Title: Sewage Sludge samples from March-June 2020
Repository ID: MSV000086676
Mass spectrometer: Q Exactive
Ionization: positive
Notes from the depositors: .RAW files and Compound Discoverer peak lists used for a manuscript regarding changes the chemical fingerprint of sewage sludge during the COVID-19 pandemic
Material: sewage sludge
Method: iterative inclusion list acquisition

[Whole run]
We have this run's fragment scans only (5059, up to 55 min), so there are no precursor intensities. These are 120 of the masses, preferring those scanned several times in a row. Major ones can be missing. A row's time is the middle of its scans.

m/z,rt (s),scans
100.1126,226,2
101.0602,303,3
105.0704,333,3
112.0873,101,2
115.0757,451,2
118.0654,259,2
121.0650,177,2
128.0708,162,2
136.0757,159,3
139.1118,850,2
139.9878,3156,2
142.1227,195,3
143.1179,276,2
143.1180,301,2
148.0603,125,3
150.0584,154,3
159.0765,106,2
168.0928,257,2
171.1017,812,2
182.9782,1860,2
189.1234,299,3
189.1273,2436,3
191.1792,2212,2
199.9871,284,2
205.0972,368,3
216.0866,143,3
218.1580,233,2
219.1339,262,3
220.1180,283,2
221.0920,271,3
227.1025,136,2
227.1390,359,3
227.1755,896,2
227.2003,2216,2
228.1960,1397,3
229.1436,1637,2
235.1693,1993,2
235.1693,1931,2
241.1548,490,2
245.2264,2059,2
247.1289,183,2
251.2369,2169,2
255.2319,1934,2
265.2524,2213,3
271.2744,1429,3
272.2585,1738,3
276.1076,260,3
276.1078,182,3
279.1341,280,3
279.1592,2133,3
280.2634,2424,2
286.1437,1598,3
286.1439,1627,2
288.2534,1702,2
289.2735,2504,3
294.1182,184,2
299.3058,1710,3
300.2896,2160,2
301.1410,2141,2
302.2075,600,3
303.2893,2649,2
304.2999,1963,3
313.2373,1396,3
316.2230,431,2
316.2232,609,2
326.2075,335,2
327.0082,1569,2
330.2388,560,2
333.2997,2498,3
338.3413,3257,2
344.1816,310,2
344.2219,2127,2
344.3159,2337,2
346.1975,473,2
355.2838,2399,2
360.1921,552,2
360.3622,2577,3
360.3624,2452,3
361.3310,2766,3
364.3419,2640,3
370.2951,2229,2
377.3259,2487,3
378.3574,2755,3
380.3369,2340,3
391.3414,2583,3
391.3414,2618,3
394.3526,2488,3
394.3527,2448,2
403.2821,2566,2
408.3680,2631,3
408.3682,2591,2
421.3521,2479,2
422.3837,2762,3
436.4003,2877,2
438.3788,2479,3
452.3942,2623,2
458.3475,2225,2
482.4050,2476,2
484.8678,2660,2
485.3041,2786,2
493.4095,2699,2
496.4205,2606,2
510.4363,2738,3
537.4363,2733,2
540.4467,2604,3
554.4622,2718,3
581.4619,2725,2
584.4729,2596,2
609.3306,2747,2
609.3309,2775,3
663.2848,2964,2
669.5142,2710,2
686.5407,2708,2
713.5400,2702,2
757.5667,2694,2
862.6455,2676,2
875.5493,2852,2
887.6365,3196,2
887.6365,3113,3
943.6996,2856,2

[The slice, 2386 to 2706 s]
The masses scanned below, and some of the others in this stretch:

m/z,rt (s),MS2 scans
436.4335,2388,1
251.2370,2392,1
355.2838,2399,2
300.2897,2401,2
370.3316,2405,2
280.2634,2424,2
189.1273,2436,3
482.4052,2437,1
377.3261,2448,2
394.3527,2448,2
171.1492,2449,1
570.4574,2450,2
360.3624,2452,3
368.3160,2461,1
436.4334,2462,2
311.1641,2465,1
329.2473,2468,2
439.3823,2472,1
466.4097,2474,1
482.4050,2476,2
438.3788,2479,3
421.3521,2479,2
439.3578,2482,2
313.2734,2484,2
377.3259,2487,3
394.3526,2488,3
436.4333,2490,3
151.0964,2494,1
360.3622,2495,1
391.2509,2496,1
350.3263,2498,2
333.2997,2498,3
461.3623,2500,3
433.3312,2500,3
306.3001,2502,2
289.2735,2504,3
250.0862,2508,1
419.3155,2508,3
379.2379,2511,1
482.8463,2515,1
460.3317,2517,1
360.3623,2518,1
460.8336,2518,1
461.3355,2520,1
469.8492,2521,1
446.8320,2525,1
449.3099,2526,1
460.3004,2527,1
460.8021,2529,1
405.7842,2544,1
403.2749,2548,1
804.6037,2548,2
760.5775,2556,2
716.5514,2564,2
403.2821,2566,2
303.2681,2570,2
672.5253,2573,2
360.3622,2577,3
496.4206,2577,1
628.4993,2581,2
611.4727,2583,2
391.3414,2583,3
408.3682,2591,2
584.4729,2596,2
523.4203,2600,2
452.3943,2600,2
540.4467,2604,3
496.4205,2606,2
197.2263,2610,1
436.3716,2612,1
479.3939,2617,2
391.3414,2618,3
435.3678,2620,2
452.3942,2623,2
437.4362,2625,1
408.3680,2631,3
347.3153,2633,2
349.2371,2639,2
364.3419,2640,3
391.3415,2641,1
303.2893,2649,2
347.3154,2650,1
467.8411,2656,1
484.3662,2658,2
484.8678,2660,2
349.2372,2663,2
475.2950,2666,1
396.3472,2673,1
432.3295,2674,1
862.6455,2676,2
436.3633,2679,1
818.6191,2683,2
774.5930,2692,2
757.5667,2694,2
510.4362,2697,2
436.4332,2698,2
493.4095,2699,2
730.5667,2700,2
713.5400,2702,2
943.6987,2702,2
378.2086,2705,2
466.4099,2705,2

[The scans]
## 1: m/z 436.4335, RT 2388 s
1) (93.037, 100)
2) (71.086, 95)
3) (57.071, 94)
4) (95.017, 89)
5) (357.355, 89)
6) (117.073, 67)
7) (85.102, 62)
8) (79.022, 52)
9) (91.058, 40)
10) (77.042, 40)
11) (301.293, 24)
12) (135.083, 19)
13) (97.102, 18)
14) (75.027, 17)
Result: Small ions: 97.102 C7H13+, 85.102 C6H13+.

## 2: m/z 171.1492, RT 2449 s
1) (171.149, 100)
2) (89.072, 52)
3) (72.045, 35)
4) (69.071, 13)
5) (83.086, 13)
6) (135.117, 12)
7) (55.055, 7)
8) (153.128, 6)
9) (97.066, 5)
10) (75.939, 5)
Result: [M+H]+ of C9H18N2O; best candidate, uncertain: 3-Cyclohexyl-1,1-dimethylurea, CN(C)C(=O)NC1CCCCC1.
Ranked candidates for C9H18N2O [M+H]+: 3-Cyclohexyl-1,1-dimethylurea, CN(C)C(=O)NC1CCCCC1, p=0.60; not listed, p=0.40
Peak assignments: 55.055: C4H7+ loss of C5H12N2O; 69.071: C5H9+ loss of C4H10N2O; 72.045: C3H6NO+ loss of C6H13N; 83.086: C6H11+ loss of C3H8N2O; 89.072: C3H9N2O+ loss of C6H10; 97.066: C6H9O+ loss of C3H10N2; 171.149: precursor

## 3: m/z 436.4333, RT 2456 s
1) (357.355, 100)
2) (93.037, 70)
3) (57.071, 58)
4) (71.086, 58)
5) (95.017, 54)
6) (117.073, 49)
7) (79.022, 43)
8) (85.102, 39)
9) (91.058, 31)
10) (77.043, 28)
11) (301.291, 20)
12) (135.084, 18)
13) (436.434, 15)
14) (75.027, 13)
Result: Small ions: 85.102 C6H13+.

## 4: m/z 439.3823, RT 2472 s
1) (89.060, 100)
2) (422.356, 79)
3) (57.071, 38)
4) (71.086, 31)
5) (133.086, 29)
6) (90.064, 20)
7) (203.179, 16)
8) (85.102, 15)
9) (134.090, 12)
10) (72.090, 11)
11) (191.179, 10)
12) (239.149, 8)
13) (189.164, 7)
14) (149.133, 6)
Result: Ion C23H52NO6+, likely [M+NH4]+ of C23H48O6; structure open. Likely class: Organooxygen compounds. What was isolated is the M+1 isotope of that ion.

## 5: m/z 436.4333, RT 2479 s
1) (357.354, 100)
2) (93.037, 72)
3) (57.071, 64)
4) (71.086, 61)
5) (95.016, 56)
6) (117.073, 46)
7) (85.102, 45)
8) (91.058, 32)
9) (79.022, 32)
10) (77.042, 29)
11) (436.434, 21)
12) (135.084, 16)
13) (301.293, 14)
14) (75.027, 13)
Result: Small ions: 85.102 C6H13+, 71.086 C5H11+.

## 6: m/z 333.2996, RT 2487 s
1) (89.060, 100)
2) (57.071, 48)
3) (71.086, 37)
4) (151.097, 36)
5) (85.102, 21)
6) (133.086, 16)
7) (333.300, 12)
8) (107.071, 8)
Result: Tentatively 2-[2-(2-tridecoxyethoxy)ethoxy]ethanol, CCCCCCCCCCCCCOCCOCCOCCO or a related isomer (C19H40O4, [M+H]+). Likely class: Organooxygen compounds.
Peak assignments: 57.071: C4H9+; 71.086: C5H11+; 85.102: C6H13+; 107.071: C4H11O3+; 151.097: C6H15O4+ loss of C13H26; 333.300: precursor

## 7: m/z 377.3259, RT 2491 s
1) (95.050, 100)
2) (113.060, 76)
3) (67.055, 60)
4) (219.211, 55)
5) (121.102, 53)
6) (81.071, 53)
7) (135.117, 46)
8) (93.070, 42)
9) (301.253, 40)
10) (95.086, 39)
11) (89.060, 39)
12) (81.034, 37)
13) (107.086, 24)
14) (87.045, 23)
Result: Ion C21H45O5+, likely [M+H]+ of C21H44O5; structure open. Likely class: Organooxygen compounds. A better scan would help confirm this.
Ranked candidates for C21H44O5 [M+H]+: 2-[2-[2-(2-tridecoxyethoxy)ethoxy]ethoxy]ethanol, CCCCCCCCCCCCCOCCOCCOCCOCCO, p=0.46; not listed, p=0.54
Peak assignments: 67.055: C5H7+; 81.034: C5H5O+; 81.071: C6H9+; 87.045: C4H7O2+; 93.070: C7H9+; 95.050: C6H7O+; 95.086: C7H11+; 107.086: C8H11+; 113.060: C6H9O2+; 121.102: C9H13+; 135.117: C10H15+

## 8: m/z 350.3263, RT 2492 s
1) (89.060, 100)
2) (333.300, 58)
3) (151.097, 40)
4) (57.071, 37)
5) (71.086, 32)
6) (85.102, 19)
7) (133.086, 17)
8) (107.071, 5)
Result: Appears at about the same time as scan 6, and the two masses fit one molecule, C19H40O4, as [M+H]+ there and [M+NH4]+ here. Tentatively 2-[2-(2-tridecoxyethoxy)ethoxy]ethanol, CCCCCCCCCCCCCOCCOCCOCCO or a related isomer (C19H40O4, [M+NH4]+). Likely class: Organooxygen compounds.
Peak assignments: 57.071: C4H9+; 71.086: C5H11+; 85.102: C6H13+; 107.071: C4H11O3+; 151.097: C6H15O4+ loss of C13H29N

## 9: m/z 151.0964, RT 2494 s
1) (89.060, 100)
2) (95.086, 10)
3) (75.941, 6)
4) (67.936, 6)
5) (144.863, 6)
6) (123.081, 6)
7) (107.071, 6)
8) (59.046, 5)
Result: Ion C6H15O4+, likely [M+H]+ of C6H14O4; structure open. A better scan would help confirm this.
Ranked candidates for C6H14O4 [M+H]+: Triethylene glycol, OCCOCCOCCO, p=0.35; not listed, p=0.65
Peak assignments: 89.060: C4H9O2+ loss of C2H6O2; 107.071: C4H11O3+ loss of C2H4O

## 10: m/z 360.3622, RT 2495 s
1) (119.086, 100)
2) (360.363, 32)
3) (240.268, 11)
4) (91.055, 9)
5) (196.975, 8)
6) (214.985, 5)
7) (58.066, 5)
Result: Tentatively (4-ethylphenyl)methyl-dimethyl-tetradecylazanium, CCCCCCCCCCCCCC[N+](C)(C)Cc1ccc(CC)cc1 or a related isomer (C25H46N, [M]+). Likely class: Benzene and substituted derivatives.
Peak assignments: 58.066: C3H8N+; 91.055: C7H7+; 119.086: C9H11+; 360.363: precursor

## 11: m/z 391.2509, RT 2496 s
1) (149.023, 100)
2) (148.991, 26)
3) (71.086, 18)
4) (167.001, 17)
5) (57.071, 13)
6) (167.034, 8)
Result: Tentative formulas, best first: C20H39O5S+, score 0.23.

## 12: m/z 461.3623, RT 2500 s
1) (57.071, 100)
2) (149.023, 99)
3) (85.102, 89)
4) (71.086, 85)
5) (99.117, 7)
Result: Tentatively CC(C)CCCCCCCCOC(=O)c1ccccc1C(=O)OCCCCCCCC(C)C or a related isomer (C29H48O4, [M+H]+). Likely class: Benzene and substituted derivatives.
Ranked candidates for C29H48O4 [M+H]+: CC(C)CCCCCCCCOC(=O)c1ccccc1C(=O)OCCCCCCCC(C)C, p=0.16; 1-O-decyl 2-O-undecyl benzene-1,2-dicarboxylate, CCCCCCCCCCCOC(=O)c1ccccc1C(=O)OCCCCCCCCCC, p=0.08; CC(C)CCCCCCCCCCOC(=O)c1ccccc1C(=O)OCCCCCC(C)C, p=0.05; 1-O-decyl 2-O-(9-methyldecyl) benzene-1,2-dicarboxylate, CCCCCCCCCCOC(=O)c1ccccc1C(=O)OCCCCCCCCC(C)C, p=0.04; 2-O-(8-methylnonyl) 1-O-undecyl benzene-1,2-dicarboxylate, CCCCCCCCCCCOC(=O)c1ccccc1C(=O)OCCCCCCCC(C)C, p=0.03; not listed, p=0.64
Peak assignments: 57.071: C4H9+; 71.086: C5H11+; 85.102: C6H13+; 99.117: C7H15+; 149.023: C8H5O3+

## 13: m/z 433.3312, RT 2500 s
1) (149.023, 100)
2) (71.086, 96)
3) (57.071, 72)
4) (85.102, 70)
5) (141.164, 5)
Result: Ion C27H45O4+, likely [M+H]+ of C27H44O4; structure open. Likely class: Benzene and substituted derivatives.
Ranked candidates for C27H44O4 [M+H]+: CC(C)CCCCCCCOC(=O)c1ccccc1C(=O)OCCCCCCC(C)C, p=0.14; 2-O-decyl 1-O-nonyl benzene-1,2-dicarboxylate, CCCCCCCCCCOC(=O)c1ccccc1C(=O)OCCCCCCCCC, p=0.09; not listed, p=0.77
Peak assignments: 57.071: C4H9+; 71.086: C5H11+; 85.102: C6H13+; 141.164: C10H21+; 149.023: C8H5O3+

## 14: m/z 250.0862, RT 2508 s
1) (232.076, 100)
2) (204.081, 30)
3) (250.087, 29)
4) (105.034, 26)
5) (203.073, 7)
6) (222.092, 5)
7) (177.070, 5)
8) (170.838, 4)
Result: [M+H]+ of C16H11NO2; best candidate, uncertain: 2-Cyano-3,3-diphenylacrylic acid, N#CC(C(=O)O)=C(c1ccccc1)c1ccccc1.

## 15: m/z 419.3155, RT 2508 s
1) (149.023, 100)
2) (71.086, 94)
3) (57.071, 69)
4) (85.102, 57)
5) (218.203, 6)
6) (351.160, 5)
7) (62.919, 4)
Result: Small ions: 149.023 C8H5O3+, 85.102 C6H13+. Commonly read as 149.023 (phthalate), though other structures fit.

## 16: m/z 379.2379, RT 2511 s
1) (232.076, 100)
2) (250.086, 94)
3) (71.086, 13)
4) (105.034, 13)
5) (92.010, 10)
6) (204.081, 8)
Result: Best structure, with high confidence: Octocrylene, CCCCC(CC)COC(=O)C(C#N)=C(c1ccccc1)c1ccccc1 (C24H27NO2, [M+NH4]+).

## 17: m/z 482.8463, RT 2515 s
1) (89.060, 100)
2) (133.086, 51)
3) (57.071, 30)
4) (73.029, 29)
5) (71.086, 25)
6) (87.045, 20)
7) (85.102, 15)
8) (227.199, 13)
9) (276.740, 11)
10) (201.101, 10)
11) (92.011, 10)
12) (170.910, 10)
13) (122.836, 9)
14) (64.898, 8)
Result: Small ions: 133.086 C6H13O3+, 89.060 C4H9O2+, 87.045 C4H7O2+, 85.102 C6H13+, 73.029 C3H5O2+, 71.086 C5H11+. Commonly read as 133.086 (polyethylene glycol unit), 89.060 (polyethylene glycol unit), though other structures fit.

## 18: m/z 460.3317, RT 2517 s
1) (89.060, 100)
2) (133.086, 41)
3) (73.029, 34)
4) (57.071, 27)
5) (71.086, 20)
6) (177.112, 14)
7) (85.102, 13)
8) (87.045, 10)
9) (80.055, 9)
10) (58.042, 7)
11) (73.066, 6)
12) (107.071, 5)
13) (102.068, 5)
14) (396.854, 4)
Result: Small ions: 133.086 C6H13O3+, 89.060 C4H9O2+, 87.045 C4H7O2+, 85.102 C6H13+, 73.066 C4H9O+, 71.086 C5H11+. Commonly read as 133.086 (polyethylene glycol unit), 89.060 (polyethylene glycol unit), though other structures fit.

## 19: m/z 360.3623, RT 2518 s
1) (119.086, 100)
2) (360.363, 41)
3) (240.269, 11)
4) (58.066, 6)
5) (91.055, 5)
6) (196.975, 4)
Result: Tentatively (4-ethylphenyl)methyl-dimethyl-tetradecylazanium, CCCCCCCCCCCCCC[N+](C)(C)Cc1ccc(CC)cc1 or a related isomer (C25H46N, [M]+). Likely class: Benzene and substituted derivatives.
Peak assignments: 58.066: C3H8N+; 91.055: C7H7+; 119.086: C9H11+; 360.363: precursor

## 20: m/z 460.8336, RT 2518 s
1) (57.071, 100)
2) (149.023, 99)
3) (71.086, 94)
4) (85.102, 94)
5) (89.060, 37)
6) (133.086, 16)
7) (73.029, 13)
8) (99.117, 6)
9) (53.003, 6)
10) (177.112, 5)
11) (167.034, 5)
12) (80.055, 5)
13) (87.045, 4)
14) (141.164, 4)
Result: Small ions: 99.117 C7H15+, 89.060 C4H9O2+, 85.102 C6H13+, 73.029 C3H5O2+, 71.086 C5H11+. Commonly read as 89.060 (polyethylene glycol unit), though other structures fit.

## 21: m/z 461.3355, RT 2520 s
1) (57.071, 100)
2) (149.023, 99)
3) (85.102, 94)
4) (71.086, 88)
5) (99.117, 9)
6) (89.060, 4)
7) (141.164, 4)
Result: Small ions: 99.117 C7H15+, 85.102 C6H13+.

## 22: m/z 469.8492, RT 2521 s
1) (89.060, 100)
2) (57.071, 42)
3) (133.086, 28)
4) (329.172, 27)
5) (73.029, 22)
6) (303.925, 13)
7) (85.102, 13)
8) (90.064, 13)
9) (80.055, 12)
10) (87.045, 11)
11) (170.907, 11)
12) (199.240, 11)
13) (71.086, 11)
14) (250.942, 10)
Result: Small ions: 89.060 C4H9O2+, 87.045 C4H7O2+, 85.102 C6H13+, 71.086 C5H11+. Commonly read as 89.060 (polyethylene glycol unit), though other structures fit.

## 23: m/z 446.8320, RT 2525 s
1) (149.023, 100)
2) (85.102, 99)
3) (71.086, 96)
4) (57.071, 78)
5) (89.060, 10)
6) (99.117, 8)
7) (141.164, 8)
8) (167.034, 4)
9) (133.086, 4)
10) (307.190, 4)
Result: Small ions: 99.117 C7H15+, 89.060 C4H9O2+, 85.102 C6H13+, 71.086 C5H11+.

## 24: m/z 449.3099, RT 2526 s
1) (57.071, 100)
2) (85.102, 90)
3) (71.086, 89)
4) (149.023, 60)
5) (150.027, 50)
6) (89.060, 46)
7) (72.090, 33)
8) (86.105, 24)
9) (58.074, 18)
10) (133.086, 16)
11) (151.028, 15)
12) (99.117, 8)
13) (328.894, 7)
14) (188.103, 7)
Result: Small ions: 133.086 C6H13O3+, 99.117 C7H15+, 89.060 C4H9O2+, 85.102 C6H13+. Commonly read as 133.086 (polyethylene glycol unit), 89.060 (polyethylene glycol unit), though other structures fit.

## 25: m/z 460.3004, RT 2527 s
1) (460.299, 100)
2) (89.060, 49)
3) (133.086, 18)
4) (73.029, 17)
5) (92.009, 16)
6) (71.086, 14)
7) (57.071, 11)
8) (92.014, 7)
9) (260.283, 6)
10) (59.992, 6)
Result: Small ions: 133.086 C6H13O3+, 89.060 C4H9O2+, 73.029 C3H5O2+. Commonly read as 133.086 (polyethylene glycol unit), 89.060 (polyethylene glycol unit), though other structures fit.

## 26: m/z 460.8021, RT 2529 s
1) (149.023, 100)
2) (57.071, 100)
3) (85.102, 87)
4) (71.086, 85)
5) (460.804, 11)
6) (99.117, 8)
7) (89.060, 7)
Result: Small ions: 99.117 C7H15+, 89.060 C4H9O2+, 85.102 C6H13+.

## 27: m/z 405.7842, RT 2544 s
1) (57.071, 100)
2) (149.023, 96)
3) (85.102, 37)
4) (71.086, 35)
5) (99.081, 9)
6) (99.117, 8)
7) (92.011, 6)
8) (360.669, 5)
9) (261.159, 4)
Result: Small ions: 99.117 C7H15+, 99.081 C6H11O+, 85.102 C6H13+, 71.086 C5H11+.

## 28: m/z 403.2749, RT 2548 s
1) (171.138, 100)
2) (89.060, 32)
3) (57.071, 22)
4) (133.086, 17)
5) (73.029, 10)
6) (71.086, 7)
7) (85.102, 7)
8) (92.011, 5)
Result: Small ions: 133.086 C6H13O3+, 89.060 C4H9O2+, 85.102 C6H13+, 73.029 C3H5O2+, 71.086 C5H11+. Commonly read as 133.086 (polyethylene glycol unit), 89.060 (polyethylene glycol unit), though other structures fit.

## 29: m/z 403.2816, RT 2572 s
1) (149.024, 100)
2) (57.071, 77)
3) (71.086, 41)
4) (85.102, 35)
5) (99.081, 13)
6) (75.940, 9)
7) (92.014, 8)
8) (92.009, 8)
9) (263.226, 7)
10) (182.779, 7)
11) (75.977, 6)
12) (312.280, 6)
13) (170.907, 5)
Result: Small ions: 149.024 C8H5O3+, 99.081 C6H11O+, 85.102 C6H13+. Commonly read as 149.024 (phthalate), though other structures fit.

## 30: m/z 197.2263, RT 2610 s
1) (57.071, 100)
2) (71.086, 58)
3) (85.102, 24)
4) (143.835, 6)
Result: Ion formula C14H29+; adduct and structure open.
Ranked candidates for C14H30O [M+H-H2O]+: tetradecan-1-ol, CCCCCCCCCCCCCCO, p=0.25; not listed, p=0.75
Peak assignments: 57.071: C4H9+ loss of C10H20; 71.086: C5H11+ loss of C9H18; 85.102: C6H13+ loss of C8H16

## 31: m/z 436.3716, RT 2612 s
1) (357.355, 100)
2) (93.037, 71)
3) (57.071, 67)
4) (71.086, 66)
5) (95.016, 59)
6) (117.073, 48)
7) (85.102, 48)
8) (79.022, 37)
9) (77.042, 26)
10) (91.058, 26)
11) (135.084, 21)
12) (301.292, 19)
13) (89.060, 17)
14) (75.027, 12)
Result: Best ion formula, uncertain: C24H51O6+. What was isolated is the M+1 isotope of that ion.

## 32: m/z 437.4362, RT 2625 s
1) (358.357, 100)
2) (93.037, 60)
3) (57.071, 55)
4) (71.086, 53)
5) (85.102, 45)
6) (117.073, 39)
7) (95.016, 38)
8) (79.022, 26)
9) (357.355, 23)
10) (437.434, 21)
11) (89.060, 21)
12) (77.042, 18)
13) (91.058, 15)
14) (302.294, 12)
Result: Small ions: 89.060 C4H9O2+, 85.102 C6H13+, 71.086 C5H11+. Commonly read as 89.060 (polyethylene glycol unit), though other structures fit.

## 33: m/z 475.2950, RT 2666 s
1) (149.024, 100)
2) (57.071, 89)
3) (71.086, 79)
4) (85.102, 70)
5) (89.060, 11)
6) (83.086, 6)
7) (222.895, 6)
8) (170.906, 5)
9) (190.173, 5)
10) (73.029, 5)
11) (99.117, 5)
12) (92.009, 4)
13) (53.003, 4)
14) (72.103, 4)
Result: Small ions: 149.024 C8H5O3+, 89.060 C4H9O2+, 85.102 C6H13+, 83.086 C6H11+. Commonly read as 149.024 (phthalate), though other structures fit.

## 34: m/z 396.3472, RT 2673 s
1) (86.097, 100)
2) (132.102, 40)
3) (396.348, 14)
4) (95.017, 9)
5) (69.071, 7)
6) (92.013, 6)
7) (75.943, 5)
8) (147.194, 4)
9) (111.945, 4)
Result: Ion C24H46NO3+, likely [M+H]+ of C24H45NO3; structure open. Likely class: Carboxylic acids and derivatives.
Peak assignments: 69.071: C5H9+; 86.097: C5H12N+; 132.102: C6H14NO2+; 396.348: precursor

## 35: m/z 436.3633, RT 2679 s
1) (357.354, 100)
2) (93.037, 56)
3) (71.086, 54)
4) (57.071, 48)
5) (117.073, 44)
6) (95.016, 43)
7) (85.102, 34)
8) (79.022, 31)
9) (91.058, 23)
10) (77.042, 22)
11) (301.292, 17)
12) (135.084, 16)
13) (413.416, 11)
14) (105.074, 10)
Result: Small ions: 85.102 C6H13+, 71.086 C5H11+.

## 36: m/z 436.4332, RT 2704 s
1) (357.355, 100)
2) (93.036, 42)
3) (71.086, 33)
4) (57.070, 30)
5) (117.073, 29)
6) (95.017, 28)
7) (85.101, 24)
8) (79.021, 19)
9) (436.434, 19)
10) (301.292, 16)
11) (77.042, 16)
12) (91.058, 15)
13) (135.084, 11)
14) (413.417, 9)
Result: Small ions: 71.086 C5H11+, 57.070 C4H9+.

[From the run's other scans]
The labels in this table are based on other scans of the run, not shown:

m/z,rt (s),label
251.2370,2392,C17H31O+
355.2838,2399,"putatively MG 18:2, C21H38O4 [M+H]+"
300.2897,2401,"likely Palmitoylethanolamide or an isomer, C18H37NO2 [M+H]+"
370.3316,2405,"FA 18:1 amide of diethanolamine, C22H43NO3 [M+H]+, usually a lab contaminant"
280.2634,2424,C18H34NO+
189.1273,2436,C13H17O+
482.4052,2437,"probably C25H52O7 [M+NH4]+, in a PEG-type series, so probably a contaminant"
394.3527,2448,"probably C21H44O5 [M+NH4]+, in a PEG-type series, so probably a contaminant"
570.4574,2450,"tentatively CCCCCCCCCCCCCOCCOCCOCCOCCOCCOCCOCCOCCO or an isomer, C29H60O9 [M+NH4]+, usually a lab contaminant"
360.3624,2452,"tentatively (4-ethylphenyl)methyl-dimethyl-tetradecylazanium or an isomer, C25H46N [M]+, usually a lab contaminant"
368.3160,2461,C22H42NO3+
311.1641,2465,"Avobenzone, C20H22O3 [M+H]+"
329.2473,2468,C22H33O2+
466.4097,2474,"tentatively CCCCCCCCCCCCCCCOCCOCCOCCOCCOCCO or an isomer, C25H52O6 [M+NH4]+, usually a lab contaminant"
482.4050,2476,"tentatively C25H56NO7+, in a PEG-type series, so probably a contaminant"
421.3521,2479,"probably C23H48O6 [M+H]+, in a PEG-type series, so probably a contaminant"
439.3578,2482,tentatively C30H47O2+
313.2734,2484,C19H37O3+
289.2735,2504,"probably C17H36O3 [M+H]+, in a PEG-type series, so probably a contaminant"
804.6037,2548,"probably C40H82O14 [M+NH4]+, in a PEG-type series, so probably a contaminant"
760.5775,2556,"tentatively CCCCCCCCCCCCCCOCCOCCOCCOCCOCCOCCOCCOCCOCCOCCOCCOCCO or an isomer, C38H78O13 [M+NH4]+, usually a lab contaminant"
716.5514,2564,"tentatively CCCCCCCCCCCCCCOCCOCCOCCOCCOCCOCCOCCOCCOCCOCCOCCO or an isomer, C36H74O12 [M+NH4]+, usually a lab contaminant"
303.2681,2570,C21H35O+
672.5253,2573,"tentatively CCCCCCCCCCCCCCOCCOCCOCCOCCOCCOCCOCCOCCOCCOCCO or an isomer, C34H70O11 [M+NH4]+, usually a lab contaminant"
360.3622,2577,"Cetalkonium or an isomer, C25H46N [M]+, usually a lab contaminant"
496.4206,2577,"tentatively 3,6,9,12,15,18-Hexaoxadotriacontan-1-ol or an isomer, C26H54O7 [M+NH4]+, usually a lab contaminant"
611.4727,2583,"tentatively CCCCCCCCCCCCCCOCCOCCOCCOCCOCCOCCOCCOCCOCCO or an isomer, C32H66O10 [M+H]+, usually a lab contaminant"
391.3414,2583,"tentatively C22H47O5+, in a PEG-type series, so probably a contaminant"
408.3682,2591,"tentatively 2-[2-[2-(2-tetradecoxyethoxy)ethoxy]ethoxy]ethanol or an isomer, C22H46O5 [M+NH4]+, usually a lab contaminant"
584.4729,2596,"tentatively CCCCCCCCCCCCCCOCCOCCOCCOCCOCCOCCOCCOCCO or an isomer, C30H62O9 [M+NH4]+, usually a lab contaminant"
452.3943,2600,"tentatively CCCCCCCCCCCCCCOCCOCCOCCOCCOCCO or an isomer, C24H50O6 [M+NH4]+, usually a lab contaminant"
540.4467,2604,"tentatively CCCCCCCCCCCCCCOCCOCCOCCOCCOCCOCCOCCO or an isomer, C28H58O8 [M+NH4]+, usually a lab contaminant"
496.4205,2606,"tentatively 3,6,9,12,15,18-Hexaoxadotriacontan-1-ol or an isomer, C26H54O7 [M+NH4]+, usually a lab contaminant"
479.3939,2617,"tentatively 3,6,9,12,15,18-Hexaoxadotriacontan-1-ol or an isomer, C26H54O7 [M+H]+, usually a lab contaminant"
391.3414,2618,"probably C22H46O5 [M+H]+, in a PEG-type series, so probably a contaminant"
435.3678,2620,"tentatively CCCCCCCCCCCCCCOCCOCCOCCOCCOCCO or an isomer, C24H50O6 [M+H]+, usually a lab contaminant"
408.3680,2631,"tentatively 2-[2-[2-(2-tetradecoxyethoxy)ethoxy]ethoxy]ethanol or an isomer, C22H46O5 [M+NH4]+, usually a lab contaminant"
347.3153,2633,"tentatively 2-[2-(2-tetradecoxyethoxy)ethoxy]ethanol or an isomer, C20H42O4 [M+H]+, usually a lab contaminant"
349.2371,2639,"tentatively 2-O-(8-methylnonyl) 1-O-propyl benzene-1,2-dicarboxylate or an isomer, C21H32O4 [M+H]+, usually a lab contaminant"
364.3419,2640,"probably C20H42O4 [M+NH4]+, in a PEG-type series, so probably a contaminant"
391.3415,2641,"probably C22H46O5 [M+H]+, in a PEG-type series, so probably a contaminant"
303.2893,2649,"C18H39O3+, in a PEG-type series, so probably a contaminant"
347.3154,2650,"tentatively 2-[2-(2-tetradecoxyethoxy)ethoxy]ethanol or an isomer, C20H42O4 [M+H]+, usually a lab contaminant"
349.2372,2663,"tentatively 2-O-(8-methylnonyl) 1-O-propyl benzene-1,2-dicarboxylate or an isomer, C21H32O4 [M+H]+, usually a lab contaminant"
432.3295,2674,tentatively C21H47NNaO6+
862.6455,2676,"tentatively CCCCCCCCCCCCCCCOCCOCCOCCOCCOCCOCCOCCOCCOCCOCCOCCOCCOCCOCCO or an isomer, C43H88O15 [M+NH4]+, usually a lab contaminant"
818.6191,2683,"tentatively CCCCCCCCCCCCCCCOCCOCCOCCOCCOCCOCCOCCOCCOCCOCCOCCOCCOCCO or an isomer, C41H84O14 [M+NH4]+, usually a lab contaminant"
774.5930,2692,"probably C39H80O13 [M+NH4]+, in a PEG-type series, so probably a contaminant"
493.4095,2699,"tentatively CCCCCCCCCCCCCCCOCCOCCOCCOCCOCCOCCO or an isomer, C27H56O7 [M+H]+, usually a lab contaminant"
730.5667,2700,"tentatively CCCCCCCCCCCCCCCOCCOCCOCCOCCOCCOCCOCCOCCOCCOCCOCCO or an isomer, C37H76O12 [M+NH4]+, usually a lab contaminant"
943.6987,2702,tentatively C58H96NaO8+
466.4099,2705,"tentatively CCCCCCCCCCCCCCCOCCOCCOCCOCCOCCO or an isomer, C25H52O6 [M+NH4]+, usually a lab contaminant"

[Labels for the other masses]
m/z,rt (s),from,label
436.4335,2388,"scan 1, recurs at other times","unassigned (perhaps background, or a peak's tail)"
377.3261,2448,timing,"probably [M+H]+ of the molecule that gives 394.3527 (C21H44O5), in a PEG-type series, so probably a contaminant"
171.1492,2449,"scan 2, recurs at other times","tentatively 3-Cyclohexyl-1,1-dimethylurea, C9H18N2O [M+H]+ (perhaps background, or a peak's tail)"
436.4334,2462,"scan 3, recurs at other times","unassigned (perhaps background, or a peak's tail)"
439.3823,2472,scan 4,perhaps an isotope peak of C23H52NO6+
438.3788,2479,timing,"probably [M+NH4]+ of the molecule that gives 421.3521 (C23H48O6), in a PEG-type series, so probably a contaminant"
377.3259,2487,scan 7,"probably C21H44O5 [M+H]+, in a PEG-type series, so probably a contaminant"
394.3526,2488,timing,"probably [M+NH4]+ of the molecule that gives 377.3259 (C21H44O5), in a PEG-type series, so probably a contaminant"
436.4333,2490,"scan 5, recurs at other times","unassigned (perhaps background, or a peak's tail)"
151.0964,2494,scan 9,probably C6H14O4 [M+H]+
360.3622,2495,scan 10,"tentatively (4-ethylphenyl)methyl-dimethyl-tetradecylazanium or an isomer, C25H46N [M]+, usually a lab contaminant"
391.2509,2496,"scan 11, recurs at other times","unassigned (perhaps background, or a peak's tail)"
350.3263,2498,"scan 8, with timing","probably [M+NH4]+ of the molecule that gives 333.2997 (tentatively 2-[2-(2-tridecoxyethoxy)ethoxy]ethanol or an isomer), usually a lab contaminant"
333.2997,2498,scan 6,"tentatively 2-[2-(2-tridecoxyethoxy)ethoxy]ethanol or an isomer, C19H40O4 [M+H]+, usually a lab contaminant"
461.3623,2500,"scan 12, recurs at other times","tentatively CC(C)CCCCCCCCOC(=O)c1ccccc1C(=O)OCCCCCCCC(C)C or an isomer, C29H48O4 [M+H]+, usually a lab contaminant (perhaps background, or a peak's tail)"
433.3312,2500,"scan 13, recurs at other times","probably C27H44O4 [M+H]+ (perhaps background, or a peak's tail)"
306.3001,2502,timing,"probably [M+NH4]+ of the molecule that gives 289.2735 (C17H36O3), in a PEG-type series, so probably a contaminant"
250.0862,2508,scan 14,"tentatively 2-Cyano-3,3-diphenylacrylic acid, C16H11NO2 [M+H]+"
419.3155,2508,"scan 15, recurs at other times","unassigned (perhaps background, or a peak's tail)"
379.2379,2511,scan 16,"likely Octocrylene, C24H27NO2 [M+NH4]+, usually a lab contaminant"
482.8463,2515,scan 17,unassigned
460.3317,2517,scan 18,unassigned
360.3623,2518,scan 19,"tentatively (4-ethylphenyl)methyl-dimethyl-tetradecylazanium or an isomer, C25H46N [M]+, usually a lab contaminant"
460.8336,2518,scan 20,unassigned
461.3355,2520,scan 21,unassigned
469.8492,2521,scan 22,unassigned
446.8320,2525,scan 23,unassigned
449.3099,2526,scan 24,unassigned
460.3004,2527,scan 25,unassigned
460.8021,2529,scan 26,unassigned
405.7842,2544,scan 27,unassigned
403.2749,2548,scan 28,unassigned
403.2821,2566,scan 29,unassigned
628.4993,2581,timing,"probably [M+NH4]+ of the molecule that gives 611.4727 (tentatively CCCCCCCCCCCCCCOCCOCCOCCOCCOCCOCCOCCOCCOCCO or an isomer), usually a lab contaminant"
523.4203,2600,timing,"probably [M+H]+ of the molecule that gives 540.4467 (tentatively CCCCCCCCCCCCCCOCCOCCOCCOCCOCCOCCOCCO or an isomer), usually a lab contaminant"
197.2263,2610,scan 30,C14H29+
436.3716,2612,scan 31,perhaps an isotope peak of C24H51O6+
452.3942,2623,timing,"probably [M+NH4]+ of the molecule that gives 435.3678 (tentatively CCCCCCCCCCCCCCOCCOCCOCCOCCOCCO or an isomer), usually a lab contaminant"
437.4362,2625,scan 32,unassigned
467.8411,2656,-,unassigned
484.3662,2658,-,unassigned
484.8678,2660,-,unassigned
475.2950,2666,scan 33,unassigned
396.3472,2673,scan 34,probably C24H45NO3 [M+H]+
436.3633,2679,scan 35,unassigned
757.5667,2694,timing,"probably [M+H]+ of the molecule that gives 774.5930 (C39H80O13), in a PEG-type series, so probably a contaminant"
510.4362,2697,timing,"probably [M+NH4]+ of the molecule that gives 493.4095 (tentatively CCCCCCCCCCCCCCCOCCOCCOCCOCCOCCOCCO or an isomer), usually a lab contaminant"
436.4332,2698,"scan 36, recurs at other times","unassigned (perhaps background, or a peak's tail)"
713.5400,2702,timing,"probably [M+H]+ of the molecule that gives 730.5667 (C37H76O12), usually a lab contaminant"
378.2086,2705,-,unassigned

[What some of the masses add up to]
- At 2448 s, 2 masses probably come from one molecule, C21H44O5, in a PEG-type series, so probably a contaminant: 394.3527 [M+NH4]+ and 377.3261 [M+H]+.
- At 2479 s, 2 masses probably come from one molecule, C23H48O6, in a PEG-type series, so probably a contaminant: 421.3521 [M+H]+ and 438.3788 [M+NH4]+.
- At 2487 s, 2 masses probably come from one molecule, C21H44O5, in a PEG-type series, so probably a contaminant: 377.3259 [M+H]+ and 394.3526 [M+NH4]+.
- At 2498 s, 2 masses probably come from one molecule, tentatively 2-[2-(2-tridecoxyethoxy)ethoxy]ethanol or an isomer (C19H40O4), usually a lab contaminant: 333.2997 [M+H]+ and 350.3263 [M+NH4]+.
- At 2504 s, 2 masses probably come from one molecule, C17H36O3, in a PEG-type series, so probably a contaminant: 289.2735 [M+H]+ and 306.3001 [M+NH4]+.
- At 2583 s, 2 masses probably come from one molecule, tentatively CCCCCCCCCCCCCCOCCOCCOCCOCCOCCOCCOCCOCCOCCO or an isomer (C32H66O10), usually a lab contaminant: 611.4727 [M+H]+ and 628.4993 [M+NH4]+.
- At 2604 s, 2 masses probably come from one molecule, tentatively CCCCCCCCCCCCCCOCCOCCOCCOCCOCCOCCOCCO or an isomer (C28H58O8), usually a lab contaminant: 540.4467 [M+NH4]+ and 523.4203 [M+H]+.
- At 2620 s, 2 masses probably come from one molecule, tentatively CCCCCCCCCCCCCCOCCOCCOCCOCCOCCO or an isomer (C24H50O6), usually a lab contaminant: 435.3678 [M+H]+ and 452.3942 [M+NH4]+.
- At 2692 s, 2 masses probably come from one molecule, C39H80O13, in a PEG-type series, so probably a contaminant: 774.5930 [M+NH4]+ and 757.5667 [M+H]+.
- At 2699 s, 2 masses probably come from one molecule, tentatively CCCCCCCCCCCCCCCOCCOCCOCCOCCOCCOCCO or an isomer (C27H56O7), usually a lab contaminant: 493.4095 [M+H]+ and 510.4362 [M+NH4]+.
- At 2700 s, 2 masses probably come from one molecule, tentatively CCCCCCCCCCCCCCCOCCOCCOCCOCCOCCOCCOCCOCCOCCOCCOCCO or an isomer (C37H76O12), usually a lab contaminant: 730.5667 [M+NH4]+ and 713.5400 [M+H]+.